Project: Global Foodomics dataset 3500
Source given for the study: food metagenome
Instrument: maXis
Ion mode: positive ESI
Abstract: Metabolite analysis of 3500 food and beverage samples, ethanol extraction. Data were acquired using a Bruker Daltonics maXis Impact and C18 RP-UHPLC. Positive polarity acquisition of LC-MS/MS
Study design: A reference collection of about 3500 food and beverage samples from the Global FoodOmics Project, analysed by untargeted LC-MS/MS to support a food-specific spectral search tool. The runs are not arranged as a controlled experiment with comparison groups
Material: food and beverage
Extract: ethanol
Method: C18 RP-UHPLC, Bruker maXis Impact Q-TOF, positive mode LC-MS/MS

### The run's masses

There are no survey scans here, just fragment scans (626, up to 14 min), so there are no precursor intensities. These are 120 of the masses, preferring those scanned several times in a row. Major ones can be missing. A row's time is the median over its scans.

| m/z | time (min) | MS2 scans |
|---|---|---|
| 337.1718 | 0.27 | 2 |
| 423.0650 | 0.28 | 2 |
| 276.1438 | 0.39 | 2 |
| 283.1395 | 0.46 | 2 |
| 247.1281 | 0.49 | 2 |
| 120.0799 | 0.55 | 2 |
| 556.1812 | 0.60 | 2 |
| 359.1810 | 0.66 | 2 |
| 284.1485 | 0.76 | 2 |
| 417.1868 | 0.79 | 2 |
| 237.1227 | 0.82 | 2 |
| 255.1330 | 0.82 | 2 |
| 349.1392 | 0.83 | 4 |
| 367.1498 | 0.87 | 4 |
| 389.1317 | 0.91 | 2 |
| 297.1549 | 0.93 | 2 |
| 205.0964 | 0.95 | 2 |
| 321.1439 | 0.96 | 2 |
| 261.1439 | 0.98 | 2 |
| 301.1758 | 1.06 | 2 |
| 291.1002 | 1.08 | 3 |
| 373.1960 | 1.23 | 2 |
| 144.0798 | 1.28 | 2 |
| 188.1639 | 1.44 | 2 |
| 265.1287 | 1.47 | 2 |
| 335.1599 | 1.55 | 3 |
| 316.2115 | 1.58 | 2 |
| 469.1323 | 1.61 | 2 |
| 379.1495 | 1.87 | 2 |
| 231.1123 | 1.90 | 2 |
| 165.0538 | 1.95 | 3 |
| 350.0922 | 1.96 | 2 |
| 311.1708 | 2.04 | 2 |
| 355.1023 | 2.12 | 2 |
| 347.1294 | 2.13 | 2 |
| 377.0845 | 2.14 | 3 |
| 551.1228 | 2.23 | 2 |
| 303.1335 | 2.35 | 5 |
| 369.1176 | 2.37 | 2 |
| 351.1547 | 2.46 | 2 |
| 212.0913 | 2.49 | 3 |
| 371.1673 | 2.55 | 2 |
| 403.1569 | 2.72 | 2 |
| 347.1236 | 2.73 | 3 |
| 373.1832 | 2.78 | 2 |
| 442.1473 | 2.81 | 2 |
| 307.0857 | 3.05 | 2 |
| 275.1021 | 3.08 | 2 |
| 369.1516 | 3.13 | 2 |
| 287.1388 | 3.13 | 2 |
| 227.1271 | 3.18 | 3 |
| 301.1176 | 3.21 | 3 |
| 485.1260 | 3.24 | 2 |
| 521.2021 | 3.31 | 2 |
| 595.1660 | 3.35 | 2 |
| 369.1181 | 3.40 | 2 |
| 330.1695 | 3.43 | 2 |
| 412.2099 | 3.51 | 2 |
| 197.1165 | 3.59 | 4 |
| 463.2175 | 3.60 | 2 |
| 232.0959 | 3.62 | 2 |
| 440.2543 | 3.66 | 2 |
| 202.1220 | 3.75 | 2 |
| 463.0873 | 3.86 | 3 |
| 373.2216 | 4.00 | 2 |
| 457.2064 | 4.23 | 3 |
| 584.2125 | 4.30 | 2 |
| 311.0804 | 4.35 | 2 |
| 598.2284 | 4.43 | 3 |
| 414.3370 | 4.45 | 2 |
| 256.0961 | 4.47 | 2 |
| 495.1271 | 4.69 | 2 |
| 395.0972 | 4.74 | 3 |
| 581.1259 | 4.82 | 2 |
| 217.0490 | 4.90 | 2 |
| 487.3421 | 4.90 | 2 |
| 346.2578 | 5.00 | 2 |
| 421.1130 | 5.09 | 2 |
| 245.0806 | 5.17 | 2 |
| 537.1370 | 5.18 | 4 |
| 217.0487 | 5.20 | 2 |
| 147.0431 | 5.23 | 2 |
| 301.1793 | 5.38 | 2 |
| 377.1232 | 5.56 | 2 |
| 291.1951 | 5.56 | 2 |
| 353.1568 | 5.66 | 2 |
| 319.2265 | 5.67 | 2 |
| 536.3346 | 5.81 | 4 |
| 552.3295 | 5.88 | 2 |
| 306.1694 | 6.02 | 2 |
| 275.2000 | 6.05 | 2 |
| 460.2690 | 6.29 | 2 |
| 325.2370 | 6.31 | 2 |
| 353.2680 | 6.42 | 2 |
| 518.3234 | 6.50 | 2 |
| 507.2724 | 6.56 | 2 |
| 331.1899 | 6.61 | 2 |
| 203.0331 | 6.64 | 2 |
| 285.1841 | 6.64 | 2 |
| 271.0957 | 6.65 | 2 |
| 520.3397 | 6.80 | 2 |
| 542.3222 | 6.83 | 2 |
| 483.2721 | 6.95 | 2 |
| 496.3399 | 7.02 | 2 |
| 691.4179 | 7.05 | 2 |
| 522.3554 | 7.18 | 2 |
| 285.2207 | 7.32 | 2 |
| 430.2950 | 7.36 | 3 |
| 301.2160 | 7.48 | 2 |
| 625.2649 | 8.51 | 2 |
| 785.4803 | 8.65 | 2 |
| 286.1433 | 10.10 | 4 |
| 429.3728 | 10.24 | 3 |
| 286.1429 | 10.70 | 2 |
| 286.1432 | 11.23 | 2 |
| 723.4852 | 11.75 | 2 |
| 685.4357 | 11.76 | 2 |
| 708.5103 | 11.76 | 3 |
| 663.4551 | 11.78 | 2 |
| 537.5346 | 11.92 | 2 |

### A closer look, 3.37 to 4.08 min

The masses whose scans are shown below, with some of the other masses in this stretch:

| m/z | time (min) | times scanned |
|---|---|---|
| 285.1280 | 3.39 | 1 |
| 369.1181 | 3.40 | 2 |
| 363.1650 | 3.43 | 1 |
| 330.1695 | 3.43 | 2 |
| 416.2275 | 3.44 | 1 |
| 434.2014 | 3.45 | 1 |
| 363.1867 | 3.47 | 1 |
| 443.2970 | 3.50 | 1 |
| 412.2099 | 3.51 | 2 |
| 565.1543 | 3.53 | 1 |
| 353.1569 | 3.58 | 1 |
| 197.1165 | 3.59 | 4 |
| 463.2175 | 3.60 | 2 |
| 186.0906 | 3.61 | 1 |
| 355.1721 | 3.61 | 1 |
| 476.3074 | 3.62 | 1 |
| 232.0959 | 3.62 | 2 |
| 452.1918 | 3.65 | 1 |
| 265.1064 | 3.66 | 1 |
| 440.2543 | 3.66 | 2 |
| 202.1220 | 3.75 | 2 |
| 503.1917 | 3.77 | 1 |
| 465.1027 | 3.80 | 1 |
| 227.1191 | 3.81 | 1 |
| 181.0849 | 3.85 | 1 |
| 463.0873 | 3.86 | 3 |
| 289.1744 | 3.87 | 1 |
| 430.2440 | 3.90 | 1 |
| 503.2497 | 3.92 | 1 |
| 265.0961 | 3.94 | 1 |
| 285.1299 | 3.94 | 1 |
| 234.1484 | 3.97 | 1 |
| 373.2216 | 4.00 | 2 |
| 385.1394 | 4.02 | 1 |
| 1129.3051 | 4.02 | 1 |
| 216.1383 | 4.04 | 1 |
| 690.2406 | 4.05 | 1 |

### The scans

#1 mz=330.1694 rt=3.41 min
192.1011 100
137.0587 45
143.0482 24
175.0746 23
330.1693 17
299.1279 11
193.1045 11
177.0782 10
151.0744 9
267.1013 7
Putatively Reticuline (C19H23NO4, [M+H]+): COc1ccc(CC2c3cc(O)c(OC)cc3CCN2C)cc1O. Compound class: Organoheterocyclic compounds > Isoquinolines and derivatives.
Peak assignments: 137.0587 C8H9O2+ from *Cc1ccc(OC)c(O)c1; 143.0482 C10H7O+; 151.0744 C9H11O2+; 175.0746 C11H11O2+; 192.1011 C11H14NO2+ from *C1c2cc(O)c(OC)cc2CCN1C; 267.1013 C17H15O3+; 299.1279 C18H19O4+; 330.1693 C19H24NO4+ precursor

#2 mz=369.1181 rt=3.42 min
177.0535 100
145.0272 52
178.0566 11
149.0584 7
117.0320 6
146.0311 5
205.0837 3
Level 2: 4-Feruloylquinic acid | C17H20O9 | [M+H]+ | COc1cc(C=CC(=O)OC2C(O)CC(O)(C(=O)O)CC2O)ccc1O Alternative with the same formula: 3-O-Feruloylquinic acid (COc1cc(C=CC(=O)OC2CC(O)(C(=O)O)CC(O)C2O)ccc1O). (Organic oxygen compounds > Organooxygen compounds).
Peak assignments: 117.0320 C8H5O+; 145.0272 C9H5O2+; 149.0584 C9H9O2+; 177.0535 C10H9O3+

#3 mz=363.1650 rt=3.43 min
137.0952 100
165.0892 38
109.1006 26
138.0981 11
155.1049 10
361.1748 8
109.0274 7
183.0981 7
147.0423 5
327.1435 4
Composition C16H27O9+; not identified further.
Peak assignments: 109.0274 C6H5O2+; 109.1006 C8H13+; 137.0952 C9H13O+; 147.0423 C9H7O2+; 155.1049 C9H15O2+; 165.0892 C10H13O2+; 327.1435 C16H23O7+

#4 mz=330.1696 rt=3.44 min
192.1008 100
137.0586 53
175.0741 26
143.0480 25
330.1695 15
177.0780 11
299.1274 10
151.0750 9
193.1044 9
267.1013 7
[M+H]+, C19H23NO4, COc1ccc(CC2c3cc(O)c(OC)cc3CCN2C)cc1O, Reticuline [level 2]. Class: Organoheterocyclic compounds > Isoquinolines and derivatives.
Peak assignments: 137.0586 C8H9O2+ from *Cc1ccc(OC)c(O)c1; 143.0480 C10H7O+; 151.0750 C9H11O2+; 175.0741 C11H11O2+; 177.0780 C10H11NO2+•; 192.1008 C11H14NO2+ from *C1c2cc(O)c(OC)cc2CCN1C; 267.1013 C17H15O3+; 299.1274 C18H19O4+; 330.1695 C19H24NO4+ precursor

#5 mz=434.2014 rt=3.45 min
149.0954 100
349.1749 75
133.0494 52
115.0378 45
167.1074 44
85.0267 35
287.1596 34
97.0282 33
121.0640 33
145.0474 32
Composition C19H32NO10+; not identified further.
Peak assignments: 85.0267 C4H5O2+; 97.0282 C5H5O2+; 115.0378 C5H7O3+; 121.0640 C8H9O+; 133.0494 C5H9O4+; 145.0474 C6H9O4+; 149.0954 C10H13O+

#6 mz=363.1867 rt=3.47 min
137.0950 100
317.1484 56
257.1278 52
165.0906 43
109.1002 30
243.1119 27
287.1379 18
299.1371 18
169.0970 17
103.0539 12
By mass alone: 109.1002 C8H13+, 103.0539 C8H7+.

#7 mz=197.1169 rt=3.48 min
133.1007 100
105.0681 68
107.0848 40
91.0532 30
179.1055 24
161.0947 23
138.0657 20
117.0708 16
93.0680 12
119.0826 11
Tentative: Loliolide (C11H16O3, [M+H]+), CC1(C)CC(O)CC2(C)OC(=O)C=C12, or a close isomer. Belongs to Benzofurans.
Peak assignments: 91.0532 C7H7+; 105.0681 C8H9+; 107.0848 C8H11+; 133.1007 C10H13+; 161.0947 C11H13O+; 179.1055 C11H15O2+

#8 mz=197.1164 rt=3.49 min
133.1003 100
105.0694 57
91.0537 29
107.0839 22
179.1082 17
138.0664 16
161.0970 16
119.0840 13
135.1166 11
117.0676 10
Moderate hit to Loliolide, CC1(C)CC(O)CC2(C)OC(=O)C=C12; C11H16O3 as [M+H]+. The formula is firmer than the structure. Compound class: Organoheterocyclic compounds > Benzofurans.
Peak assignments: 91.0537 C7H7+; 105.0694 C8H9+; 107.0839 C8H11+; 119.0840 C9H11+; 133.1003 C10H13+; 135.1166 C10H15+

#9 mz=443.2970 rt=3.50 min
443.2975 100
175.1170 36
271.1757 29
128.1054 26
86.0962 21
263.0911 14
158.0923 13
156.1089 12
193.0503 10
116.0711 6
Ion C20H39N6O5+, likely [M+H]+ of C20H38N6O5; structure open. Likely class: Polypeptides.
Candidates for C20H38N6O5 [M+H]+, with the chance of each: Leupeptin acid, CC(=O)NC(CC(C)C)C(=O)NC(CC(C)C)C(=O)NC(CCCN=C(N)N)C(=O)O: 0.19; CCC(C)C(NC(C)=O)C(=O)NC(CC(C)C)C(=O)NC(CCCN=C(N)N)C(=O)O (in silico): 0.07; none of these: 0.74
Peak assignments: 86.0962 C5H12N+; 116.0711 C5H10NO2+; 128.1054 C7H14NO+; 158.0923 C6H12N3O2+; 175.1170 C6H15N4O2+; 271.1757 C12H23N4O3+; 443.2975 C20H39N6O5+ precursor

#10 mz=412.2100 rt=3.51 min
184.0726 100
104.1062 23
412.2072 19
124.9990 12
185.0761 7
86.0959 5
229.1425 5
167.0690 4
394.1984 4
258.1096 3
A weak lead: LPC 9:1;O, C17H34NO8P, [M+H]+.
Peak assignments: 86.0959 C5H12N+; 104.1062 C5H14NO+; 124.9990 C2H6O4P+; 167.0690 C9H11O3+; 184.0726 C5H15NO4P+; 229.1425 C12H21O4+; 412.2072 C17H35NO8P+ precursor

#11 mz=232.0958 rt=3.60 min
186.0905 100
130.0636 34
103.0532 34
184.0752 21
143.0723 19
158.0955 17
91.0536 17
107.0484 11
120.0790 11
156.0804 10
Ion C13H14NO3+, likely [M+H]+ of C13H13NO3; structure open. Likely class: Carboxylic acids and derivatives.
Candidates for C13H13NO3 [M+H]+, with the chance of each: 2-(furan-2-ylamino)-3-phenylpropanoic acid, O=C(O)C(Cc1ccccc1)Nc1ccco1: 0.14; O=C(O)C(Cc1ccccc1)N1CC=CC1=O (in silico): 0.14; 2-(but-3-ynoylamino)-3-phenylpropanoic acid, C#CCC(=O)NC(Cc1ccccc1)C(=O)O: 0.03; none of these: 0.69
Peak assignments: 91.0536 C7H7+; 103.0532 C8H7+; 107.0484 C7H7O+; 120.0790 C8H10N+; 130.0636 C9H8N+; 143.0723 C10H9N+•; 156.0804 C11H10N+; 158.0955 C11H12N+; 184.0752 C12H10NO+; 186.0905 C12H12NO+

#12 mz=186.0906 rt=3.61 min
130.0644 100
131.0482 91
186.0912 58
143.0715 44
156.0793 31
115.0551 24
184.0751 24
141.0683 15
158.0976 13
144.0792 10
Composition C12H12NO+; not identified further.
Peak assignments: 130.0644 C9H8N+; 131.0482 C9H7O+; 141.0683 C11H9+; 143.0715 C10H9N+•; 144.0792 C10H10N+; 156.0793 C11H10N+; 186.0912 C12H12NO+ precursor

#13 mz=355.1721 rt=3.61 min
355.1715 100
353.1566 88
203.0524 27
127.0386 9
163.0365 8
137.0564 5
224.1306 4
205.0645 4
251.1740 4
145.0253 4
Composition C16H28NaO7+; not identified further. This scan alone may not settle the call.

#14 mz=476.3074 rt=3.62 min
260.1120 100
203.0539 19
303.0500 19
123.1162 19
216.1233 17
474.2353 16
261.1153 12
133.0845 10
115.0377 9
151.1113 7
Composition C20H46NO11+; not identified further. Likely class: Organooxygen compounds.
Peak assignments: 115.0377 C5H7O3+; 123.1162 C9H15+; 133.0845 C6H13O3+; 151.1113 C10H15O+; 203.0539 C8H11O6+; 216.1233 C10H18NO4+; 260.1120 C11H18NO6+

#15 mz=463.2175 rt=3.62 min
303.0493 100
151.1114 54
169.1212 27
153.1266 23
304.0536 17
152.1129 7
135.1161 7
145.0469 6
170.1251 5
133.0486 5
Ion C21H35O11+, likely [M+H]+ of C21H34O11; structure open. Much of the strong signal is not assigned to this ion.

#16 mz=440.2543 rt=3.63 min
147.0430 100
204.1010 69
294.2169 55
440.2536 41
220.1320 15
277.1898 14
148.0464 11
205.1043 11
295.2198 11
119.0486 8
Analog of Dicoumaroyl Spermidine (O=C(C=Cc1ccc(O)cc1)NCCCCNCCCNC(=O)C=Cc1ccc(O)cc1); mass difference +2.0157, +H2. Likely C25H33N3O4, observed as [M+H]+. Reads as two more hydrogens (a reduced form). Treat the relationship as a lead only.
Peak assignments: 119.0486 C8H7O+; 147.0430 C9H7O2+; 204.1010 C12H14NO2+; 277.1898 C16H25N2O2+; 294.2169 C16H28N3O2+; 440.2536 C25H34N3O4+ precursor

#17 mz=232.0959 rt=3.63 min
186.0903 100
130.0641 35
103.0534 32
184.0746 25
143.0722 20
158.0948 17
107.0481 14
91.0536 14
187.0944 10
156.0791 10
Ion C13H14NO3+, likely [M+H]+ of C13H13NO3; structure open. Likely class: Carboxylic acids and derivatives.
Candidates for C13H13NO3 [M+H]+, with the chance of each: 2-(furan-2-ylamino)-3-phenylpropanoic acid, O=C(O)C(Cc1ccccc1)Nc1ccco1: 0.14; O=C(O)C(Cc1ccccc1)N1CC=CC1=O (in silico): 0.14; 2-(but-3-ynoylamino)-3-phenylpropanoic acid, C#CCC(=O)NC(Cc1ccccc1)C(=O)O: 0.03; none of these: 0.69
Peak assignments: 91.0536 C7H7+; 103.0534 C8H7+; 107.0481 C7H7O+; 130.0641 C9H8N+; 143.0722 C10H9N+•; 156.0791 C11H10N+; 158.0948 C11H12N+; 186.0903 C12H12NO+

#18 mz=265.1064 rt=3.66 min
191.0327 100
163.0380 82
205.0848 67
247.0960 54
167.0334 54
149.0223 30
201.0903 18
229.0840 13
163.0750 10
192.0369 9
Composition C14H17O5+; not identified further. Likely class: Benzopyrans.
Peak assignments: 149.0223 C8H5O3+; 163.0380 C9H7O3+; 163.0750 C10H11O2+; 167.0334 C8H7O4+; 191.0327 C10H7O4+; 201.0903 C13H13O2+; 205.0848 C12H13O3+; 229.0840 C14H13O3+; 247.0960 C14H15O4+

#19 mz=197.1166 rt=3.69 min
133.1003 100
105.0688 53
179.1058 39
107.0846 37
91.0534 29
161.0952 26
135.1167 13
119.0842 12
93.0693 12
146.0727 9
Level 2: Loliolide | C11H16O3 | [M+H]+ | CC1(C)CC(O)CC2(C)OC(=O)C=C12. (Organoheterocyclic compounds / Benzofurans).
Peak assignments: 91.0534 C7H7+; 93.0693 C7H9+; 105.0688 C8H9+; 107.0846 C8H11+; 119.0842 C9H11+; 133.1003 C10H13+; 135.1167 C10H15+; 161.0952 C11H13O+; 179.1058 C11H15O2+

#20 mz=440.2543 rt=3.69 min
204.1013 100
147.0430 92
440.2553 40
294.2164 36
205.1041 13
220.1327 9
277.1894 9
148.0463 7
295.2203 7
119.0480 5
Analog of Dicoumaroyl Spermidine (O=C(C=Cc1ccc(O)cc1)NCCCCNCCCNC(=O)C=Cc1ccc(O)cc1); mass difference +2.0157, +H2. That gives C25H33N3O4 ([M+H]+). Probably two more hydrogens (a reduced form); the site is not known. The scaffold is a hypothesis.
Peak assignments: 119.0480 C8H7O+; 147.0430 C9H7O2+; 204.1013 C12H14NO2+; 277.1894 C16H25N2O2+; 294.2164 C16H28N3O2+; 440.2553 C25H34N3O4+ precursor

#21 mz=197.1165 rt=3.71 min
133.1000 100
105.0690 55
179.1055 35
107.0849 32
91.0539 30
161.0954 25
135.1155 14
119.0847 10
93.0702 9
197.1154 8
Loliolide, C11H16O3, [M+H]+, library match (level 2). SMILES CC1(C)CC(O)CC2(C)OC(=O)C=C12. Compound class: Organoheterocyclic compounds > Benzofurans.
Peak assignments: 91.0539 C7H7+; 93.0702 C7H9+; 105.0690 C8H9+; 107.0849 C8H11+; 119.0847 C9H11+; 133.1000 C10H13+; 135.1155 C10H15+; 161.0954 C11H13O+; 179.1055 C11H15O2+; 197.1154 C11H17O3+ precursor

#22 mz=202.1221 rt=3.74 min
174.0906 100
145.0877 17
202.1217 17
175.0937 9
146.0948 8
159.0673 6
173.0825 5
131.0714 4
Ion C13H16NO+, likely [M+H]+ of C13H15NO; structure open. Likely class: Quinolines and derivatives.
Candidates for C13H15NO [M+H]+, with the chance of each: 6-ethoxy-2,4-dimethylquinoline, CCOc1ccc2nc(C)cc(C)c2c1: 0.53; none of these: 0.47
Peak assignments: 145.0877 C10H11N+•; 146.0948 C10H12N+; 174.0906 C11H12NO+; 202.1217 C13H16NO+ precursor

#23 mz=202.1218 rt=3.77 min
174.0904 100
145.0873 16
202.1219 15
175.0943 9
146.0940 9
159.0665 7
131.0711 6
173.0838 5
Ion C13H16NO+, likely [M+H]+ of C13H15NO; structure open. Likely class: Quinolines and derivatives.
Candidates for C13H15NO [M+H]+, with the chance of each: 6-ethoxy-2,4-dimethylquinoline, CCOc1ccc2nc(C)cc(C)c2c1: 0.53; none of these: 0.47
Peak assignments: 145.0873 C10H11N+•; 174.0904 C11H12NO+; 202.1219 C13H16NO+ precursor

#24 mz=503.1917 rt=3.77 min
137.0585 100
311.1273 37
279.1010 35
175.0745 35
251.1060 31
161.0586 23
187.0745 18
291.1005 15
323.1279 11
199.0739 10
Putatively Dehydrodiconiferyl alcohol 4-O-beta-D-glucopyranoside (C26H32O11, [M+H-H2O]+): COc1cc(C2Oc3c(OC)cc(C=CCO)cc3C2CO)ccc1OC1OC(CO)C(O)C(O)C1O Regioisomers cannot be ruled out by MS2. Class: Phenylpropanoids and polyketides / 2-arylbenzofuran flavonoids.
Peak assignments: 137.0585 C8H9O2+; 161.0586 C10H9O2+; 175.0745 C11H11O2+; 187.0745 C12H11O2+; 199.0739 C13H11O2+; 251.1060 C17H15O2+; 279.1010 C18H15O3+; 291.1005 C19H15O3+; 311.1273 C19H19O4+; 323.1279 C20H19O4+

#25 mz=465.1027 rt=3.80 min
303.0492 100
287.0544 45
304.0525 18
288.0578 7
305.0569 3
Composition C21H21O12+; not identified further. Likely class: Flavonoids.
Peak assignments: 287.0544 C15H11O6+; 303.0492 C15H11O7+

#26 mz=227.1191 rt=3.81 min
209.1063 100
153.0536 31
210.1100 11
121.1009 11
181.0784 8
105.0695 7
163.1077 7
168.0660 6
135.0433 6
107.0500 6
Composition C14H15N2O+; not identified further. This scan alone may not settle the call.
Peak assignments: 105.0695 C8H9+; 209.1063 C14H13N2+

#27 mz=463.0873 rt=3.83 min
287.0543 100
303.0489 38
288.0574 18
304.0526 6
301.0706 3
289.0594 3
Composition C21H19O12+; not identified further. Likely class: Flavonoids.
Candidates, with the chance of each: O=C(O)C1OC(Oc2cc3c(O)cc(O)cc3[o+]c2-c2ccc(O)c(O)c2)C(O)C(O)C1O as [M]+: 0.10; O=C(O)C1OC(Oc2cc(O)c3cc(O)c(-c4ccc(O)c(O)c4)[o+]c3c2)C(O)C(O)C1O as [M]+: 0.05; Luteolin 7-glucuronide, O=C(O)C1OC(Oc2cc(O)c3c(=O)cc(-c4ccc(O)c(O)c4)oc3c2)C(O)C(O)C1O as [M+H]+: 0.04; none of these: 0.81
Peak assignments: 287.0543 C15H11O6+; 303.0489 C15H11O7+

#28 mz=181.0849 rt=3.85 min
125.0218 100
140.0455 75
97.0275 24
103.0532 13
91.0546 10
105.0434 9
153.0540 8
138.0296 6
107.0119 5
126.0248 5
Ion C10H13O3+, likely [M+H]+ of C10H12O3; structure open.
Peak assignments: 91.0546 C7H7+; 97.0275 C5H5O2+; 103.0532 C8H7+; 125.0218 C6H5O3+; 140.0455 C7H8O3+•; 153.0540 C8H9O3+

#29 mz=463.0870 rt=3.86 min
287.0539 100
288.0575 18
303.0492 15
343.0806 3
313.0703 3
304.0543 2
Composition C21H19O12+; not identified further. Likely class: Flavonoids.
Candidates, with the chance of each: O=C(O)C1OC(Oc2cc3c(O)cc(O)cc3[o+]c2-c2ccc(O)c(O)c2)C(O)C(O)C1O as [M]+: 0.10; O=C(O)C1OC(Oc2cc(O)c3cc(O)c(-c4ccc(O)c(O)c4)[o+]c3c2)C(O)C(O)C1O as [M]+: 0.05; Luteolin 7-glucuronide, O=C(O)C1OC(Oc2cc(O)c3c(=O)cc(-c4ccc(O)c(O)c4)oc3c2)C(O)C(O)C1O as [M+H]+: 0.04; none of these: 0.81
Peak assignments: 287.0539 C15H11O6+; 303.0492 C15H11O7+

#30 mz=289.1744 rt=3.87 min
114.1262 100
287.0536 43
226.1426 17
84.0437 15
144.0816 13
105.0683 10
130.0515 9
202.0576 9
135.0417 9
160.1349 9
Tentative composition C13H25N2O5+.
Peak assignments: 84.0437 C4H6NO+; 105.0683 C8H9+; 114.1262 C7H16N+; 226.1426 C12H20NO3+

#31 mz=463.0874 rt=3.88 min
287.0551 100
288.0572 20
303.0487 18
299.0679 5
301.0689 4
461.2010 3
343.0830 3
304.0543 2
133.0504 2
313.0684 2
Composition C21H19O12+; not identified further. Likely class: Flavonoids.
Candidates, with the chance of each: O=C(O)C1OC(Oc2cc3c(O)cc(O)cc3[o+]c2-c2ccc(O)c(O)c2)C(O)C(O)C1O as [M]+: 0.10; O=C(O)C1OC(Oc2cc(O)c3cc(O)c(-c4ccc(O)c(O)c4)[o+]c3c2)C(O)C(O)C1O as [M]+: 0.05; Luteolin 7-glucuronide, O=C(O)C1OC(Oc2cc(O)c3c(=O)cc(-c4ccc(O)c(O)c4)oc3c2)C(O)C(O)C1O as [M+H]+: 0.04; none of these: 0.81
Peak assignments: 287.0551 C15H11O6+; 299.0679 C20H11O3+; 303.0487 C15H11O7+

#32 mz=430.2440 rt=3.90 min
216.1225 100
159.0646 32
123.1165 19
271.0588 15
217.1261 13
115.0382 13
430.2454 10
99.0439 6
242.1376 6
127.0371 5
Likely COC(=O)CCC(=O)OCCN1C(C)(C)CC(OC(=O)CCC(=O)OC)CC1(C)C (C21H35NO8, [M+H]+). Likely class: Carboxylic acids and derivatives.
Candidates for C21H35NO8 [M+H]+, with the chance of each: COC(=O)CCC(=O)OCCN1C(C)(C)CC(OC(=O)CCC(=O)OC)CC1(C)C: 0.77; none of these: 0.23
Peak assignments: 99.0439 C5H7O2+; 115.0382 C5H7O3+ from *C(=O)CCC(=O)OC; 123.1165 C9H15+; 127.0371 C6H7O3+; 159.0646 C7H11O4+ from *CCOC(=O)CCC(=O)OC; 216.1225 C10H18NO4+; 242.1376 C12H20NO4+; 430.2454 C21H36NO8+ precursor

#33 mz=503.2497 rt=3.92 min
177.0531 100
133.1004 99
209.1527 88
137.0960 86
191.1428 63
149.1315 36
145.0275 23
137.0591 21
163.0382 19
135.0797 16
Tentatively Eriojaposide A, CC1=CC(=O)CC(C)(C)C1C=CC(C)OC1OC(COC2OCC(O)C(O)C2O)C(O)C(O)C1O or a related isomer (C24H38O11, [M+H]+). Likely class: Fatty Acyls.
Peak assignments: 133.1004 C10H13+; 135.0797 C9H11O+; 137.0591 C8H9O2+; 137.0960 C9H13O+; 145.0275 C9H5O2+; 149.1315 C11H17+; 163.0382 C9H7O3+; 177.0531 C10H9O3+; 191.1428 C13H19O+; 209.1527 C13H21O2+

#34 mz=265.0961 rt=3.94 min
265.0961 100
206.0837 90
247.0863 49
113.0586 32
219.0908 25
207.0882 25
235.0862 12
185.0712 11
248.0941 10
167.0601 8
Likely Perlolyrine, OCc1ccc(-c2nccc3c2[nH]c2ccccc23)o1 (C16H12N2O2, [M+H]+).
Candidates for C16H12N2O2 [M+H]+, with the chance of each: Perlolyrine, OCc1ccc(-c2nccc3c2[nH]c2ccccc23)o1: 0.71; none of these: 0.29
Peak assignments: 167.0601 C11H7N2+ from *c1nccc2c1[nH]c1ccccc12; 185.0712 C11H9N2O+; 206.0837 C14H10N2+•; 219.0908 C15H11N2+; 235.0862 C15H11N2O+; 247.0863 C16H11N2O+; 248.0941 C16H12N2O+•; 265.0961 C16H13N2O2+ precursor

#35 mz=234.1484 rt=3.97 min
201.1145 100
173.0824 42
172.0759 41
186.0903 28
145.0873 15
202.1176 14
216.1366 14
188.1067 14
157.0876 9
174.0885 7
Composition C14H20NO2+; not identified further. Likely class: Indoles and derivatives.
Peak assignments: 145.0873 C10H11N+•; 172.0759 C11H10NO+; 173.0824 C11H11NO+•; 186.0903 C12H12NO+; 188.1067 C12H14NO+; 201.1145 C13H15NO+•; 216.1366 C14H18NO+

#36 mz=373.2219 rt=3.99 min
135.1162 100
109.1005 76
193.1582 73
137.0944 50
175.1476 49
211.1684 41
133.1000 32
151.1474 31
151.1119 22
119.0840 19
Ion C19H33O7+, likely [M+H]+ of C19H32O7; structure open. Likely class: Fatty Acyls.
Candidates for C19H32O7 [M+H]+, with the chance of each: CC1=CC(=O)CC(C)(C)C1CCC(C)OC1OC(CO)C(O)C(O)C1O: 0.12; none of these: 0.88
Peak assignments: 109.1005 C8H13+; 119.0840 C9H11+; 133.1000 C10H13+; 135.1162 C10H15+; 137.0944 C9H13O+; 151.1119 C10H15O+; 151.1474 C11H19+; 175.1476 C13H19+; 193.1582 C13H21O+; 211.1684 C13H23O2+

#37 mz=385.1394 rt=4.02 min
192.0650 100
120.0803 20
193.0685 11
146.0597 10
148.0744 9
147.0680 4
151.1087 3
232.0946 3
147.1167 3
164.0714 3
Tentative composition C20H21N2O6+. Likely class: Carboxylic acids and derivatives.
Peak assignments: 120.0803 C8H10N+; 146.0597 C9H8NO+; 148.0744 C9H10NO+; 192.0650 C10H10NO3+

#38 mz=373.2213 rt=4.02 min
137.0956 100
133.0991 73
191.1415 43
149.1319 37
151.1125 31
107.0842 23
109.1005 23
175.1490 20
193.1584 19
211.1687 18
Ion C19H33O7+, likely [M+H]+ of C19H32O7; structure open.
Peak assignments: 107.0842 C8H11+; 109.1005 C8H13+; 133.0991 C10H13+; 137.0956 C9H13O+; 149.1319 C11H17+; 191.1415 C13H19O+; 193.1584 C13H21O+; 211.1687 C13H23O2+

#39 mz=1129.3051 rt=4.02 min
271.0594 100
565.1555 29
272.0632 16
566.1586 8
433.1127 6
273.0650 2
Composition C52H57O28+; not identified further.
Candidates for C26H28O14 [2M+H]+, with the chance of each: Apiin, O=c1cc(-c2ccc(O)cc2)oc2cc(OC3OC(CO)C(O)C(O)C3OC3OCC(O)(CO)C3O)cc(O)c12: 0.17; none of these: 0.83
Peak assignments: 271.0594 C15H11O5+

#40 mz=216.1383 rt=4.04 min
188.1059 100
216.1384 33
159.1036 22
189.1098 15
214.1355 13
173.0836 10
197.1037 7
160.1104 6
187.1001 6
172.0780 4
Composition C14H18NO+; not identified further. Likely class: Quinolines and derivatives.
Candidates for C14H17NO [M+H]+, with the chance of each: 6-ethoxy-2,3,4-trimethylquinoline, CCOc1ccc2nc(C)c(C)c(C)c2c1: 0.36; 6-ethoxy-2,4,8-trimethylquinoline, CCOc1cc(C)c2nc(C)cc(C)c2c1: 0.19; none of these: 0.45
Peak assignments: 159.1036 C11H13N+•; 160.1104 C11H14N+; 173.0836 C11H11NO+•; 188.1059 C12H14NO+

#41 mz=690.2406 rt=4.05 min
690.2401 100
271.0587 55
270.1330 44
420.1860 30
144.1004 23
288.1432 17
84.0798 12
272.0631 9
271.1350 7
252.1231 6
Ion C33H40NO15+, likely [M+H]+ of C33H39NO15; structure open.
Peak assignments: 84.0798 C5H10N+; 144.1004 C7H14NO2+; 252.1231 C13H18NO4+; 270.1330 C13H20NO5+; 271.0587 C15H11O5+; 288.1432 C13H22NO6+; 420.1860 C18H30NO10+; 690.2401 C33H40NO15+ precursor

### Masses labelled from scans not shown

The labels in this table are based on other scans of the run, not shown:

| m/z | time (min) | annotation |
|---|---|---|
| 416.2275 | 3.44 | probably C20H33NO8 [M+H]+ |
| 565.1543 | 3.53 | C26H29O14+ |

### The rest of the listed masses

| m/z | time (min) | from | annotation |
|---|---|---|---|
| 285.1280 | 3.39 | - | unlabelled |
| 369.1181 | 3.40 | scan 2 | putatively 4-Feruloylquinic acid or an isomer, C17H20O9 [M+H]+ |
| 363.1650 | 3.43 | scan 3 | C16H27O9+ |
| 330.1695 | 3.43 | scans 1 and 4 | putatively Reticuline, C19H23NO4 [M+H]+ |
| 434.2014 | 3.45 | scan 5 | C19H32NO10+ |
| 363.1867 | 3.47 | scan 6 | unlabelled |
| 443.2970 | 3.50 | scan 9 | probably C20H38N6O5 [M+H]+ |
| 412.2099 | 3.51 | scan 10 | tentatively LPC 9:1;O, C17H34NO8P [M+H]+ |
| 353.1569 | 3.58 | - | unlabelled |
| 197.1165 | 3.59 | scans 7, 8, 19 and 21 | putatively Loliolide, C11H16O3 [M+H]+ |
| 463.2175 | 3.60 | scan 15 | probably C21H34O11 [M+H]+ (the spectrum may be mixed) |
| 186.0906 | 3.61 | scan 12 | C12H12NO+ |
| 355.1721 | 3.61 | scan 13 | probably C16H28NaO7+ |
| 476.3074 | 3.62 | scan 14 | C20H46NO11+ |
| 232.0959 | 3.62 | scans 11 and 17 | probably C13H13NO3 [M+H]+ |
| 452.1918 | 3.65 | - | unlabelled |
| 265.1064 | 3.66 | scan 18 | C14H17O5+ |
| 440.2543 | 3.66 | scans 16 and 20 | probably C25H33N3O4 [M+H]+ |
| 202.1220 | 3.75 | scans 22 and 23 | probably C13H15NO [M+H]+ |
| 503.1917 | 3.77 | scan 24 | putatively Dehydrodiconiferyl alcohol 4-O-beta-D-glucopyranoside or an isomer, C26H32O11 [M+H-H2O]+ |
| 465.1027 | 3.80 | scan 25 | C21H21O12+ |
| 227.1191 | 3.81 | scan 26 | probably C14H15N2O+ |
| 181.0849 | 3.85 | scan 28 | probably C10H12O3 [M+H]+ |
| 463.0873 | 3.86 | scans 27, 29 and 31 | C21H19O12+ |
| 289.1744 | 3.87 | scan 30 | tentatively C13H25N2O5+ |
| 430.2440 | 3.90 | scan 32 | likely COC(=O)CCC(=O)OCCN1C(C)(C)CC(OC(=O)CCC(=O)OC)CC1(C)C, C21H35NO8 [M+H]+, usually a lab contaminant |
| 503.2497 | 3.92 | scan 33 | tentatively Eriojaposide A or an isomer, C24H38O11 [M+H]+ |
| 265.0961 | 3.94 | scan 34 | likely Perlolyrine, C16H12N2O2 [M+H]+ |
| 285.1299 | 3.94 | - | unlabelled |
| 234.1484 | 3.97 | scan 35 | C14H20NO2+ |
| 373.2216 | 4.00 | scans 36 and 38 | probably C19H32O7 [M+H]+ |
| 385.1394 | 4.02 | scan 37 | tentatively C20H21N2O6+ |
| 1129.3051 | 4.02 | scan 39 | C52H57O28+ |
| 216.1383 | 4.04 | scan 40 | C14H18NO+ |
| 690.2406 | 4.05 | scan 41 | probably C33H39NO15 [M+H]+ |